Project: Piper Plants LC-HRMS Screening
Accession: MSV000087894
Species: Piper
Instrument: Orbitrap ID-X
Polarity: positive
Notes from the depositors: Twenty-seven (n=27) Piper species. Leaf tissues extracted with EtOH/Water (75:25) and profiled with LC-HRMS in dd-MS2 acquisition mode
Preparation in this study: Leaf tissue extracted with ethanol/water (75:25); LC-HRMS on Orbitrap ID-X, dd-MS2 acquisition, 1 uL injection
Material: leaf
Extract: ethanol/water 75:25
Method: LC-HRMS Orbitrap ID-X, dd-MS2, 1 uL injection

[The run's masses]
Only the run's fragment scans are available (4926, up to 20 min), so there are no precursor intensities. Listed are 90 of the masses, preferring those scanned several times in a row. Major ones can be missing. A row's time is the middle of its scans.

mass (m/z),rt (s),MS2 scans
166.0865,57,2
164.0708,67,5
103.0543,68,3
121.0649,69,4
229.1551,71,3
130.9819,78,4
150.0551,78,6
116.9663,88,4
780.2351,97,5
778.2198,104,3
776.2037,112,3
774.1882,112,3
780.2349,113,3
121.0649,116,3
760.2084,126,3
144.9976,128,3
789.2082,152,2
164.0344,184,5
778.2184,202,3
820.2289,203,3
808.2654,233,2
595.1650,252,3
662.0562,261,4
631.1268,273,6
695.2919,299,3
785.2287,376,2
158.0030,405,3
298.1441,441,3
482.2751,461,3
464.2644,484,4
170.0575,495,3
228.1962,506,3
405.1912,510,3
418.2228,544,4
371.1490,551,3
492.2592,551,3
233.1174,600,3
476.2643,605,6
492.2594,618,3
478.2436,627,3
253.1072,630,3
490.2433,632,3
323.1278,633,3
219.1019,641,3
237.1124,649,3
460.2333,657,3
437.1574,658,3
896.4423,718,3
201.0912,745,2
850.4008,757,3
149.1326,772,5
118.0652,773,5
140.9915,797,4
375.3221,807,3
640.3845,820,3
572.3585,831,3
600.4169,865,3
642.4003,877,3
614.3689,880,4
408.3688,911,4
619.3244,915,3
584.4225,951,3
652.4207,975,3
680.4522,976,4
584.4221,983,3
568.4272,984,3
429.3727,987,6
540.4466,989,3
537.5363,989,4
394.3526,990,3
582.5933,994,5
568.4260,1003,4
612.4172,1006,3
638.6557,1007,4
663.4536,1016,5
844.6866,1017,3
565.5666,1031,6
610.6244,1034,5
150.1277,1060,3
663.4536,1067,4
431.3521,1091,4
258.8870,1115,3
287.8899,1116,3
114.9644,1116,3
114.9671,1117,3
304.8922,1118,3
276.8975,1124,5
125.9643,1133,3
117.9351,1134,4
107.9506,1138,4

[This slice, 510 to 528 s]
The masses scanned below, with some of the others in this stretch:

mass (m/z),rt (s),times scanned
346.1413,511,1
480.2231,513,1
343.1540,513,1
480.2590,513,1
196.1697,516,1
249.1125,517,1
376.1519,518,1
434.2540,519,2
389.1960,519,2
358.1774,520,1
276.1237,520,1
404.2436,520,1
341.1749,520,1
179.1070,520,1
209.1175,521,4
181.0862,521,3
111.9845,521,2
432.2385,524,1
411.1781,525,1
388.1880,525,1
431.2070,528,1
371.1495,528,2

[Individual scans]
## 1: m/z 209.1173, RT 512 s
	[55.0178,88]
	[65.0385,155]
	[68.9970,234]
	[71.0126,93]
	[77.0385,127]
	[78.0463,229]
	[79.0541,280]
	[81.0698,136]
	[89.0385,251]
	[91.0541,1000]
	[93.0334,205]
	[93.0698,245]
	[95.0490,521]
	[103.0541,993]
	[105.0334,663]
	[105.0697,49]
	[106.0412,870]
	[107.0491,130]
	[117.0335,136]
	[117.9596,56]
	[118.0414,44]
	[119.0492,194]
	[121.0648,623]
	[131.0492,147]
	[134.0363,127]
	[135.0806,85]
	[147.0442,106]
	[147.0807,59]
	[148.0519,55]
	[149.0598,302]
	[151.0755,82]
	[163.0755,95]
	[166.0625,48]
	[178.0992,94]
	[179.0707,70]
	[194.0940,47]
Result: Composition C12H17O3+; not identified further.
Fragment ions: 55.0178 C3H3O+ loss of C9H14O2; 65.0385 C5H5+ loss of C7H12O3; 68.9970 C3HO2+ loss of C9H16O; 71.0126 C3H3O2+ loss of C9H14O; 77.0385 C6H5+ loss of C6H12O3; 78.0463 C6H6+•; 79.0541 C6H7+ loss of C6H10O3; 81.0698 C6H9+ loss of C6H8O3; 89.0385 C7H5+ loss of C5H12O3; 91.0541 C7H7+ loss of C5H10O3; 93.0334 C6H5O+ loss of C6H12O2; 93.0698 C7H9+ loss of C5H8O3; 95.0490 C6H7O+ loss of C6H10O2; 103.0541 C8H7+ loss of C4H10O3; 105.0334 C7H5O+ loss of C5H12O2; 105.0697 C8H9+ loss of C4H8O3; 106.0412 C7H6O+•; 107.0491 C7H7O+ loss of C5H10O2; 119.0492 C8H7O+ loss of C4H10O2; 121.0648 C8H9O+ loss of C4H8O2; 131.0492 C9H7O+; 134.0363 C8H6O2+•; 135.0806 C9H11O+ loss of C3H6O2; 147.0442 C9H7O2+; 147.0807 C10H11O+ loss of C2H6O2; 149.0598 C9H9O2+ loss of C3H8O; 151.0755 C9H11O2+ loss of C3H6O; 163.0755 C10H11O2+ loss of C2H6O; 179.0707 C10H11O3+ loss of C2H6

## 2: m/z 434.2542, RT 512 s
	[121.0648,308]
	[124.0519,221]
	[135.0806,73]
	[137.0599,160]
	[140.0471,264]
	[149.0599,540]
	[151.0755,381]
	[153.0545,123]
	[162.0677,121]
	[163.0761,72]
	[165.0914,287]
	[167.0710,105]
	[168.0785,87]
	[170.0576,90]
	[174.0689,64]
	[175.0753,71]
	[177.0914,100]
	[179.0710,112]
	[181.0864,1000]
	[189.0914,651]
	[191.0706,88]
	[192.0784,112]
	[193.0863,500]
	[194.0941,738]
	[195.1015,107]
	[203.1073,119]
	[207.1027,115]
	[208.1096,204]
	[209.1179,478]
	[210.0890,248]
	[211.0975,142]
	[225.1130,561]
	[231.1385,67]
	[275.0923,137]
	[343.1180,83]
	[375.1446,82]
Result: Ion C24H36NO6+, likely [M+NH4]+ of C24H32O6; structure open.
Ranked candidates for C24H32O6 [M+NH4]+: Magnosalin, COc1cc(OC)c(C2C(C)C(C)C2c2cc(OC)c(OC)cc2OC)cc1OC (0.12); CCC(C(C)=Cc1cc(OC)c(OC)cc1OC)c1cc(OC)c(OC)cc1OC (0.09); gamma-Diasarone, CCC1c2c(OC)cc(OC)c(OC)c2C(c2cc(OC)c(OC)cc2OC)C1C (0.03); not listed (0.76)
Fragment ions: 121.0648 C8H9O+; 124.0519 C7H8O2+•; 135.0806 C9H11O+; 137.0599 C8H9O2+; 140.0471 C7H8O3+•; 149.0599 C9H9O2+; 151.0755 C9H11O2+; 153.0545 C8H9O3+; 162.0677 C10H10O2+•; 163.0761 C10H11O2+; 165.0914 C10H13O2+; 167.0710 C9H11O3+; 175.0753 C11H11O2+; 177.0914 C11H13O2+; 179.0710 C10H11O3+; 181.0864 C10H13O3+; 189.0914 C12H13O2+; 191.0706 C11H11O3+; 192.0784 C11H12O3+•; 193.0863 C11H13O3+; 194.0941 C11H14O3+•; 195.1015 C11H15O3+; 203.1073 C13H15O2+; 208.1096 C12H16O3+•; 209.1179 C12H17O3+; 210.0890 C11H14O4+•; 231.1385 C15H19O2+

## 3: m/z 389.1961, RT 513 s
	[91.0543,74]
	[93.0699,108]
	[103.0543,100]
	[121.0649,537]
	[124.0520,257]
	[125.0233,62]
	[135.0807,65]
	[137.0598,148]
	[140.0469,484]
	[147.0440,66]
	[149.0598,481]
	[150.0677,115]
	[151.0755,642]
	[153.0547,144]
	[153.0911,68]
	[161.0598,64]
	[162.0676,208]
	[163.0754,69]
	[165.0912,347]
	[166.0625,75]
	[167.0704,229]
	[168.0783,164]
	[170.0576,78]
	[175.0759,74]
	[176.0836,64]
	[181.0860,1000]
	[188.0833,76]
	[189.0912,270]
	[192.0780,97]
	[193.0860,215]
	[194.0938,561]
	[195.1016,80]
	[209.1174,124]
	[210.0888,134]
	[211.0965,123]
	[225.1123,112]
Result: Composition C22H29O6+; not identified further.
Fragment ions: 91.0543 C7H7+; 93.0699 C7H9+; 103.0543 C8H7+; 121.0649 C8H9O+; 124.0520 C7H8O2+•; 125.0233 C6H5O3+; 135.0807 C9H11O+; 137.0598 C8H9O2+; 140.0469 C7H8O3+•; 147.0440 C9H7O2+; 149.0598 C9H9O2+; 150.0677 C9H10O2+•; 151.0755 C9H11O2+; 153.0547 C8H9O3+; 153.0911 C9H13O2+; 161.0598 C10H9O2+; 162.0676 C10H10O2+•; 163.0754 C10H11O2+; 165.0912 C10H13O2+; 167.0704 C9H11O3+; 168.0783 C9H12O3+•; 175.0759 C11H11O2+; 181.0860 C10H13O3+; 189.0912 C12H13O2+; 193.0860 C11H13O3+ loss of C11H16O3; 194.0938 C11H14O3+•; 195.1016 C11H15O3+ loss of C11H14O3; 209.1174 C12H17O3+ loss of C10H12O3; 210.0888 C11H14O4+•; 211.0965 C11H15O4+ loss of C11H14O2; 225.1123 C12H17O4+ loss of C10H12O2

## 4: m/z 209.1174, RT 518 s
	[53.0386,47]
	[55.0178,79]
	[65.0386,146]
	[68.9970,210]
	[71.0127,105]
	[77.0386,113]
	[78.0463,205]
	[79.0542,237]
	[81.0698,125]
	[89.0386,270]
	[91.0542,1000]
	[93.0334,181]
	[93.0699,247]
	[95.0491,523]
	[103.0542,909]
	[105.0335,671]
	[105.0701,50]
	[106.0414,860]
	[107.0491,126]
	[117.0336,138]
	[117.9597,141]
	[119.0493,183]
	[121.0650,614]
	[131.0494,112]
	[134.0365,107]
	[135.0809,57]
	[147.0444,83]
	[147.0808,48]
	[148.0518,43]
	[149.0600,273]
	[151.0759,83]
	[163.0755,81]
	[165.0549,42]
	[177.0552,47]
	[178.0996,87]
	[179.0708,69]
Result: Composition C12H17O3+; not identified further.
Fragment ions: 53.0386 C4H5+ loss of C8H12O3; 55.0178 C3H3O+ loss of C9H14O2; 65.0386 C5H5+ loss of C7H12O3; 68.9970 C3HO2+ loss of C9H16O; 71.0127 C3H3O2+ loss of C9H14O; 77.0386 C6H5+ loss of C6H12O3; 78.0463 C6H6+•; 79.0542 C6H7+ loss of C6H10O3; 81.0698 C6H9+ loss of C6H8O3; 89.0386 C7H5+ loss of C5H12O3; 91.0542 C7H7+ loss of C5H10O3; 93.0334 C6H5O+ loss of C6H12O2; 93.0699 C7H9+ loss of C5H8O3; 95.0491 C6H7O+ loss of C6H10O2; 103.0542 C8H7+ loss of C4H10O3; 105.0335 C7H5O+ loss of C5H12O2; 105.0701 C8H9+ loss of C4H8O3; 106.0414 C7H6O+•; 107.0491 C7H7O+ loss of C5H10O2; 119.0493 C8H7O+ loss of C4H10O2; 121.0650 C8H9O+ loss of C4H8O2; 131.0494 C9H7O+; 134.0365 C8H6O2+•; 135.0809 C9H11O+ loss of C3H6O2; 147.0444 C9H7O2+; 147.0808 C10H11O+ loss of C2H6O2; 149.0600 C9H9O2+ loss of C3H8O; 151.0759 C9H11O2+ loss of C3H6O; 163.0755 C10H11O2+ loss of C2H6O; 165.0549 C9H9O3+ loss of C3H8; 179.0708 C10H11O3+ loss of C2H6

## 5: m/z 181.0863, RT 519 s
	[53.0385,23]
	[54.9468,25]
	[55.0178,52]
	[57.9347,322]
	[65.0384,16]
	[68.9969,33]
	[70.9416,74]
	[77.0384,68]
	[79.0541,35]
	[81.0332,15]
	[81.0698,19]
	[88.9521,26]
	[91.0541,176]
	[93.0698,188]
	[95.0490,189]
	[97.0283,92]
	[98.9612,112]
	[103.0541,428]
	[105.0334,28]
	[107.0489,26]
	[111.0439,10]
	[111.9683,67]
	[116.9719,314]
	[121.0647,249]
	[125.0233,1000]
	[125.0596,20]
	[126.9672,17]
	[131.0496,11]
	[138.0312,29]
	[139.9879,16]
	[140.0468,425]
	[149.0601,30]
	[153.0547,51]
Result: Ion C10H13O3+, likely [M+H]+ of C10H12O3; structure open. Class: Phenols.
Ranked candidates for C10H12O3 [M+H]+: C=CCc1cc(O)c(O)c(OC)c1 (0.11); not listed (0.89)
Fragment ions: 55.0178 C3H3O+ loss of C7H10O2; 77.0384 C6H5+ loss of C4H8O3; 91.0541 C7H7+ loss of C3H6O3; 93.0698 C7H9+ loss of C3H4O3; 95.0490 C6H7O+ loss of C4H6O2; 97.0283 C5H5O2+ loss of C5H8O; 103.0541 C8H7+ loss of C2H6O3; 121.0647 C8H9O+ loss of C2H4O2; 125.0233 C6H5O3+ loss of C4H8; 140.0468 C7H8O3+•; 153.0547 C8H9O3+ loss of C2H4

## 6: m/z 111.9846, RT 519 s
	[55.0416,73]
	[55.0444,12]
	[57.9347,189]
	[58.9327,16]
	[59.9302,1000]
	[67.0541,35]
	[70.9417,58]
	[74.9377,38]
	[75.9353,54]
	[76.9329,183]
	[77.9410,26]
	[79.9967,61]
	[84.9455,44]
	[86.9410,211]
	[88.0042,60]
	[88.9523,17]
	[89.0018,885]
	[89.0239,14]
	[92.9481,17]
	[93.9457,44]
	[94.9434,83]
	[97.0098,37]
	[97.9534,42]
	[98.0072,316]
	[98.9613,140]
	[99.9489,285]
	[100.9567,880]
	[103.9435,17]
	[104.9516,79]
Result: Likely inorganic or metal-containing ion.

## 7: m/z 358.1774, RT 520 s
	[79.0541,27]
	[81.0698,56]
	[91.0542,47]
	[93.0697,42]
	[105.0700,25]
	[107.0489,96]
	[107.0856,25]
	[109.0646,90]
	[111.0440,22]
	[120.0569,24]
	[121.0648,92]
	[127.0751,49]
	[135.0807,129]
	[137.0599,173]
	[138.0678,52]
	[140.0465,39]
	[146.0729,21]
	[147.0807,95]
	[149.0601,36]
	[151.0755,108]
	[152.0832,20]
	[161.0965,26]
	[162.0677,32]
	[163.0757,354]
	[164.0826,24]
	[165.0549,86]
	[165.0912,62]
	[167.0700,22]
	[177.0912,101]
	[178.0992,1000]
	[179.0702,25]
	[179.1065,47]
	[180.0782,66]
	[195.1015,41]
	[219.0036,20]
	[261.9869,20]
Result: Fragments with one fitting formula: 165.0912 C10H13O2+, 151.0755 C9H11O2+, 137.0599 C8H9O2+, 135.0807 C9H11O+, 121.0648 C8H9O+, 109.0646 C7H9O+, 107.0489 C7H7O+, 81.0698 C6H9+. Formula candidates: C17H29NO5P+ 0.15; C19H24N3O4+ 0.10.

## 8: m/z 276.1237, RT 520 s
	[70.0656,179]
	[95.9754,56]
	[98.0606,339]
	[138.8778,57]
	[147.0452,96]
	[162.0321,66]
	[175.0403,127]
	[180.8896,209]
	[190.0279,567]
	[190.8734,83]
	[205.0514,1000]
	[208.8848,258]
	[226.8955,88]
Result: Composition C15H18NO4+; not identified further. This scan alone may not settle the call.

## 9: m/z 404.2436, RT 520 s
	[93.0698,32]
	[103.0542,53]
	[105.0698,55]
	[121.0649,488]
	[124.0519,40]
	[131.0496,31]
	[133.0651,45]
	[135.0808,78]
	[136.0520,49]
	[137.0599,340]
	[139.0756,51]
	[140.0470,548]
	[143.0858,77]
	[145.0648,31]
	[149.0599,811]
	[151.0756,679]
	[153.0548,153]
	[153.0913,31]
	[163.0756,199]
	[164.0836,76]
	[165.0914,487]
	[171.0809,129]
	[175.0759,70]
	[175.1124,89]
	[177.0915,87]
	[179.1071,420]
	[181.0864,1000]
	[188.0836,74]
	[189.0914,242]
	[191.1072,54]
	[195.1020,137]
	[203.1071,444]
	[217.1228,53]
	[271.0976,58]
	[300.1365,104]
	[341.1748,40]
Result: Ion C23H34NO5+, likely [M+NH4]+ of C23H30O5; structure open.
Fragment ions: 103.0542 C8H7+; 105.0698 C8H9+; 121.0649 C8H9O+; 133.0651 C9H9O+; 135.0808 C9H11O+; 137.0599 C8H9O2+; 139.0756 C8H11O2+; 140.0470 C7H8O3+•; 143.0858 C11H11+; 149.0599 C9H9O2+; 151.0756 C9H11O2+; 153.0548 C8H9O3+; 163.0756 C10H11O2+; 165.0914 C10H13O2+; 171.0809 C12H11O+; 175.0759 C11H11O2+; 175.1124 C12H15O+; 177.0915 C11H13O2+; 179.1071 C11H15O2+; 181.0864 C10H13O3+; 189.0914 C12H13O2+; 191.1072 C12H15O2+; 195.1020 C11H15O3+; 203.1071 C13H15O2+; 217.1228 C14H17O2+ loss of C9H17NO3; 341.1748 C21H25O4+

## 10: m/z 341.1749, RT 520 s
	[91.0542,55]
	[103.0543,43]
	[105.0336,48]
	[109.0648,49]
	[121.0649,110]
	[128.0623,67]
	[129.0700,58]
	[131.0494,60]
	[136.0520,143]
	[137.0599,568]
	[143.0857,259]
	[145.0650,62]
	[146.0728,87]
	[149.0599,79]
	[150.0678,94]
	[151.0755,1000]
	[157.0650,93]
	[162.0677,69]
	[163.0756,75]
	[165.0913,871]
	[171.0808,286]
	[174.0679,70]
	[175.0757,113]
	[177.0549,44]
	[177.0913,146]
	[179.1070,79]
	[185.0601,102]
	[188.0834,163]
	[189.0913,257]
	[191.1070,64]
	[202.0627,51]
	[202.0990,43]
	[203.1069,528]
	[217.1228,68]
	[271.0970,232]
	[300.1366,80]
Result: Composition C21H25O4+; not identified further.
Fragment ions: 91.0542 C7H7+; 103.0543 C8H7+; 105.0336 C7H5O+; 109.0648 C7H9O+; 121.0649 C8H9O+; 129.0700 C10H9+; 131.0494 C9H7O+; 136.0520 C8H8O2+•; 137.0599 C8H9O2+; 143.0857 C11H11+ loss of C10H14O4; 145.0650 C10H9O+ loss of C11H16O3; 149.0599 C9H9O2+ loss of C12H16O2; 151.0755 C9H11O2+ loss of C12H14O2; 157.0650 C11H9O+ loss of C10H16O3; 163.0756 C10H11O2+ loss of C11H14O2; 165.0913 C10H13O2+ loss of C11H12O2; 171.0808 C12H11O+ loss of C9H14O3; 175.0757 C11H11O2+ loss of C10H14O2; 177.0549 C10H9O3+ loss of C11H16O; 177.0913 C11H13O2+ loss of C10H12O2; 179.1070 C11H15O2+ loss of C10H10O2; 185.0601 C12H9O2+ loss of C9H16O2; 188.0834 C12H12O2+•; 189.0913 C12H13O2+ loss of C9H12O2; 191.1070 C12H15O2+ loss of C9H10O2; 203.1069 C13H15O2+ loss of C8H10O2; 217.1228 C14H17O2+ loss of C7H8O2; 271.0970 C16H15O4+ loss of C5H10

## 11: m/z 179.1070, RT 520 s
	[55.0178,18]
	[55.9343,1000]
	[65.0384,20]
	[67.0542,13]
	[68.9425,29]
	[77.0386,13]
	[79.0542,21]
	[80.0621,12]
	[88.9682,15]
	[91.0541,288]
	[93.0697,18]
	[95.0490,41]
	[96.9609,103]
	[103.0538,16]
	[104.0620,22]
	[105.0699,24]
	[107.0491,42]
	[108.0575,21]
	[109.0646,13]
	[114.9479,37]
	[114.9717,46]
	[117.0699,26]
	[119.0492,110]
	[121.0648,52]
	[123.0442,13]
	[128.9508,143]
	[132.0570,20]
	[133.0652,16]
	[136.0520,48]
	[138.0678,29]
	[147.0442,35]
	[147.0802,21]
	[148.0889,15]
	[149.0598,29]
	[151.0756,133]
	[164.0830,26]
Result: Ion C11H15O2+, likely [M+H]+ of C11H14O2; structure open. Some main peaks are unassigned, so the spectrum may be mixed.

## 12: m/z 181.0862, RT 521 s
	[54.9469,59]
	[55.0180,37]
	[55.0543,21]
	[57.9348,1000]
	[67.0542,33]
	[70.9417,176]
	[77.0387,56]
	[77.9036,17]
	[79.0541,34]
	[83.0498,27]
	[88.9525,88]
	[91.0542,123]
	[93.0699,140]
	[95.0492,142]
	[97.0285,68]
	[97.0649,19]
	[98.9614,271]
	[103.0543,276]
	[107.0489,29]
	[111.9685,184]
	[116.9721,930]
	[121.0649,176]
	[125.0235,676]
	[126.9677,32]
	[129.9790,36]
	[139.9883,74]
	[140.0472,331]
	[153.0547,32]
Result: Composition C10H13O3+; not identified further. Possibly formed in the source. Some main peaks are unassigned, so the spectrum may be mixed.

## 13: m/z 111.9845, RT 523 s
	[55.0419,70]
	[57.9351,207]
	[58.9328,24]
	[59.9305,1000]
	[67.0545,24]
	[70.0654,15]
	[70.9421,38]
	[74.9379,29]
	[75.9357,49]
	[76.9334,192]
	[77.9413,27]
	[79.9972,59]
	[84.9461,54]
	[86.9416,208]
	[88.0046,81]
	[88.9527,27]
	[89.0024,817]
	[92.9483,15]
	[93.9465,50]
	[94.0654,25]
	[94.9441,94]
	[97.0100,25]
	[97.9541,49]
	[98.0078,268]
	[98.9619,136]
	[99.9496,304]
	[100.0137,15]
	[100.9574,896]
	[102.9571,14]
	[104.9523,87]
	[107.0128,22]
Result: Likely inorganic or metal-containing ion.

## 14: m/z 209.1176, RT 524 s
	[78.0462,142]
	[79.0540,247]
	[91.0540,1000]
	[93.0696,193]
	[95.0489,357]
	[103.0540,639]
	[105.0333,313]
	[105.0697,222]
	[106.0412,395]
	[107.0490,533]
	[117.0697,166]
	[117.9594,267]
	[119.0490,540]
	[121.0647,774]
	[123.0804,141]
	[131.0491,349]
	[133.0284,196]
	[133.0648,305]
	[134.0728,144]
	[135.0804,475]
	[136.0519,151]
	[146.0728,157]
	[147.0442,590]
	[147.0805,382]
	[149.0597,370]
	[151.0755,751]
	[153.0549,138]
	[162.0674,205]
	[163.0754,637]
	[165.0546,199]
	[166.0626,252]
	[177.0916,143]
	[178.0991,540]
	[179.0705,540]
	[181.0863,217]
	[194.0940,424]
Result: Composition C12H17O3+; not identified further.
Fragment ions: 78.0462 C6H6+•; 79.0540 C6H7+ loss of C6H10O3; 91.0540 C7H7+ loss of C5H10O3; 93.0696 C7H9+ loss of C5H8O3; 95.0489 C6H7O+ loss of C6H10O2; 103.0540 C8H7+ loss of C4H10O3; 105.0333 C7H5O+ loss of C5H12O2; 105.0697 C8H9+ loss of C4H8O3; 106.0412 C7H6O+•; 107.0490 C7H7O+ loss of C5H10O2; 117.0697 C9H9+ loss of C3H8O3; 119.0490 C8H7O+ loss of C4H10O2; 121.0647 C8H9O+ loss of C4H8O2; 123.0804 C8H11O+ loss of C4H6O2; 131.0491 C9H7O+; 133.0648 C9H9O+ loss of C3H8O2; 134.0728 C9H10O+•; 135.0804 C9H11O+ loss of C3H6O2; 136.0519 C8H8O2+•; 146.0728 C10H10O+•; 147.0442 C9H7O2+; 147.0805 C10H11O+ loss of C2H6O2; 149.0597 C9H9O2+ loss of C3H8O; 151.0755 C9H11O2+ loss of C3H6O; 153.0549 C8H9O3+ loss of C4H8; 162.0674 C10H10O2+•; 163.0754 C10H11O2+ loss of C2H6O; 165.0546 C9H9O3+ loss of C3H8; 166.0626 C9H10O3+•; 177.0916 C11H13O2+ loss of CH4O; 178.0991 C11H14O2+•; 179.0705 C10H11O3+ loss of C2H6; 181.0863 C10H13O3+ loss of C2H4; 194.0940 C11H14O3+•

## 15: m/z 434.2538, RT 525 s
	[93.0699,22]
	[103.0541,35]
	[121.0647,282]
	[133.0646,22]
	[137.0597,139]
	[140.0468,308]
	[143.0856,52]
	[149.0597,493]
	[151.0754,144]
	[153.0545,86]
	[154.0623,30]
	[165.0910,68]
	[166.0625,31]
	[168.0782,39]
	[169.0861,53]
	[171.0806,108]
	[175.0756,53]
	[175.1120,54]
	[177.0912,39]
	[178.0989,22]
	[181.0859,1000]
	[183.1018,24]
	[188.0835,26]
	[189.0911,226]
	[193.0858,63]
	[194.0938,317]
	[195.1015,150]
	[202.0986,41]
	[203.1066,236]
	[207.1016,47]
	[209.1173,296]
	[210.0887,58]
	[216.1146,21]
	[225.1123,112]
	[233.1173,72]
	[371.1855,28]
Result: Ion C24H36NO6+, likely [M+NH4]+ of C24H32O6; structure open.
Ranked candidates for C24H32O6 [M+NH4]+: Magnosalin, COc1cc(OC)c(C2C(C)C(C)C2c2cc(OC)c(OC)cc2OC)cc1OC (0.12); CCC(C(C)=Cc1cc(OC)c(OC)cc1OC)c1cc(OC)c(OC)cc1OC (0.09); gamma-Diasarone, CCC1c2c(OC)cc(OC)c(OC)c2C(c2cc(OC)c(OC)cc2OC)C1C (0.03); not listed (0.76)
Fragment ions: 121.0647 C8H9O+; 137.0597 C8H9O2+; 140.0468 C7H8O3+•; 143.0856 C11H11+; 149.0597 C9H9O2+; 151.0754 C9H11O2+; 153.0545 C8H9O3+; 165.0910 C10H13O2+; 169.0861 C9H13O3+; 171.0806 C12H11O+; 175.0756 C11H11O2+; 175.1120 C12H15O+; 181.0859 C10H13O3+; 189.0911 C12H13O2+; 193.0858 C11H13O3+; 194.0938 C11H14O3+•; 195.1015 C11H15O3+; 203.1066 C13H15O2+; 207.1016 C12H15O3+; 209.1173 C12H17O3+; 225.1123 C12H17O4+; 233.1173 C14H17O3+

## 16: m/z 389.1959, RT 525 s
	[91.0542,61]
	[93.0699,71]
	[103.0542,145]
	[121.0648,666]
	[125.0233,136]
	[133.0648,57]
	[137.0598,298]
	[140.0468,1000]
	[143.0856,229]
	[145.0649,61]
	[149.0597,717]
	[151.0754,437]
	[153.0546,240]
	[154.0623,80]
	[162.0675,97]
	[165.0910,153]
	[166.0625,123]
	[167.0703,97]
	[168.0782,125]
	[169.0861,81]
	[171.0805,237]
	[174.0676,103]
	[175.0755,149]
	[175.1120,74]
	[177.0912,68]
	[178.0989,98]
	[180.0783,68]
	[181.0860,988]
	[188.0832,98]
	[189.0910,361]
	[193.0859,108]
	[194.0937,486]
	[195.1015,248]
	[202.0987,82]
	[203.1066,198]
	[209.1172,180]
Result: Composition C22H29O6+; not identified further.
Fragment ions: 91.0542 C7H7+; 93.0699 C7H9+; 103.0542 C8H7+; 121.0648 C8H9O+; 125.0233 C6H5O3+; 133.0648 C9H9O+; 137.0598 C8H9O2+; 140.0468 C7H8O3+•; 143.0856 C11H11+; 145.0649 C10H9O+; 149.0597 C9H9O2+; 151.0754 C9H11O2+; 153.0546 C8H9O3+; 165.0910 C10H13O2+; 166.0625 C9H10O3+•; 167.0703 C9H11O3+; 168.0782 C9H12O3+•; 169.0861 C9H13O3+; 171.0805 C12H11O+; 174.0676 C11H10O2+•; 175.0755 C11H11O2+; 175.1120 C12H15O+; 177.0912 C11H13O2+; 181.0860 C10H13O3+; 189.0910 C12H13O2+; 193.0859 C11H13O3+ loss of C11H16O3; 194.0937 C11H14O3+•; 195.1015 C11H15O3+ loss of C11H14O3; 203.1066 C13H15O2+ loss of C9H14O4; 209.1172 C12H17O3+ loss of C10H12O3

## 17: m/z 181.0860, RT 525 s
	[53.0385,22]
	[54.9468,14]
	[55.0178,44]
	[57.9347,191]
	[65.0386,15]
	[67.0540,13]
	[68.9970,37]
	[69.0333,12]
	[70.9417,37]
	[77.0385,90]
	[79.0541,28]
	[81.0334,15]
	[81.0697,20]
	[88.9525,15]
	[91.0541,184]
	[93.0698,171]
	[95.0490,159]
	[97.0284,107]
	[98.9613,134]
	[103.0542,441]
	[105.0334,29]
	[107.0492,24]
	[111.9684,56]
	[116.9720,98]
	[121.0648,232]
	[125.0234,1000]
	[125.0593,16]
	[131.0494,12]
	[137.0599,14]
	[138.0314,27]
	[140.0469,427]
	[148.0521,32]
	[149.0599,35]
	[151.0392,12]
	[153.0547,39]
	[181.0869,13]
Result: Composition C10H13O3+; not identified further. Class: Phenols. Possibly formed in the source.
Fragment ions: 55.0178 C3H3O+ loss of C7H10O2; 77.0385 C6H5+ loss of C4H8O3; 91.0541 C7H7+ loss of C3H6O3; 93.0698 C7H9+ loss of C3H4O3; 95.0490 C6H7O+ loss of C4H6O2; 97.0284 C5H5O2+ loss of C5H8O; 103.0542 C8H7+ loss of C2H6O3; 121.0648 C8H9O+ loss of C2H4O2; 125.0234 C6H5O3+ loss of C4H8; 140.0469 C7H8O3+•; 181.0869 C10H13O3+ (precursor)

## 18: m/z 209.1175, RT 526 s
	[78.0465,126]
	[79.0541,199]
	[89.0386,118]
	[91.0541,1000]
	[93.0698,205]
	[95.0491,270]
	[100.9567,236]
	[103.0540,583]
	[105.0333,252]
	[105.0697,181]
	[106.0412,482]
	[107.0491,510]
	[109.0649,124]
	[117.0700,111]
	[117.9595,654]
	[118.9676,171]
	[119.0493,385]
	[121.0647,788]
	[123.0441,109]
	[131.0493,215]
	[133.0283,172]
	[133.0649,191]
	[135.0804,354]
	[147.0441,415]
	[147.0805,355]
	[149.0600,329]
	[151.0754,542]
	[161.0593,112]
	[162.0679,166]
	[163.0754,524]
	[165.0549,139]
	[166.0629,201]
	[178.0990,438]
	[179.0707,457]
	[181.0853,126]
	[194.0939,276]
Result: Composition C12H17O3+; not identified further.
Fragment ions: 78.0465 C6H6+•; 79.0541 C6H7+ loss of C6H10O3; 89.0386 C7H5+ loss of C5H12O3; 91.0541 C7H7+ loss of C5H10O3; 93.0698 C7H9+ loss of C5H8O3; 95.0491 C6H7O+ loss of C6H10O2; 103.0540 C8H7+ loss of C4H10O3; 105.0333 C7H5O+ loss of C5H12O2; 105.0697 C8H9+ loss of C4H8O3; 106.0412 C7H6O+•; 107.0491 C7H7O+ loss of C5H10O2; 109.0649 C7H9O+ loss of C5H8O2; 117.0700 C9H9+ loss of C3H8O3; 119.0493 C8H7O+ loss of C4H10O2; 121.0647 C8H9O+ loss of C4H8O2; 123.0441 C7H7O2+ loss of C5H10O; 131.0493 C9H7O+; 133.0649 C9H9O+ loss of C3H8O2; 135.0804 C9H11O+ loss of C3H6O2; 147.0441 C9H7O2+; 147.0805 C10H11O+ loss of C2H6O2; 149.0600 C9H9O2+ loss of C3H8O; 151.0754 C9H11O2+ loss of C3H6O; 161.0593 C10H9O2+; 162.0679 C10H10O2+•; 163.0754 C10H11O2+ loss of C2H6O; 165.0549 C9H9O3+ loss of C3H8; 166.0629 C9H10O3+•; 178.0990 C11H14O2+•; 179.0707 C10H11O3+ loss of C2H6; 181.0853 C10H13O3+ loss of C2H4; 194.0939 C11H14O3+•

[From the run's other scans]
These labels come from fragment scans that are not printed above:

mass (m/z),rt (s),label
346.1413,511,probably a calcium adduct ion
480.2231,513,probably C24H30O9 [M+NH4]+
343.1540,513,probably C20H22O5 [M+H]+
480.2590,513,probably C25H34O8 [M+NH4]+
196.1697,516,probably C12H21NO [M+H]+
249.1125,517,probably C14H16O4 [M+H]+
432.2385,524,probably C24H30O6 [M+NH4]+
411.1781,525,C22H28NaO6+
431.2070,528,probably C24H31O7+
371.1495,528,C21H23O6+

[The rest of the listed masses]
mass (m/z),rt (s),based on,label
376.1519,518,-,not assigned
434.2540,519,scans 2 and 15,probably C24H32O6 [M+NH4]+
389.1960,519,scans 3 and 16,C22H29O6+
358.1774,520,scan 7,not assigned
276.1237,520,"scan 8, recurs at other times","probably C15H18NO4+ (perhaps background, or a peak's tail)"
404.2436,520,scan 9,probably C23H30O5 [M+NH4]+
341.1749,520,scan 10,C21H25O4+
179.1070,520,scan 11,probably C11H14O2 [M+H]+ (the spectrum may be mixed)
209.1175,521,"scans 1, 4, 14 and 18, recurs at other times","C12H17O3+ (perhaps background, or a peak's tail)"
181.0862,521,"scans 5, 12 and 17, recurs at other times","probably C10H12O3 [M+H]+ (perhaps background, or a peak's tail)"
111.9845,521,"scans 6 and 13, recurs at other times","probably an inorganic or metal-containing ion (perhaps background, or a peak's tail)"
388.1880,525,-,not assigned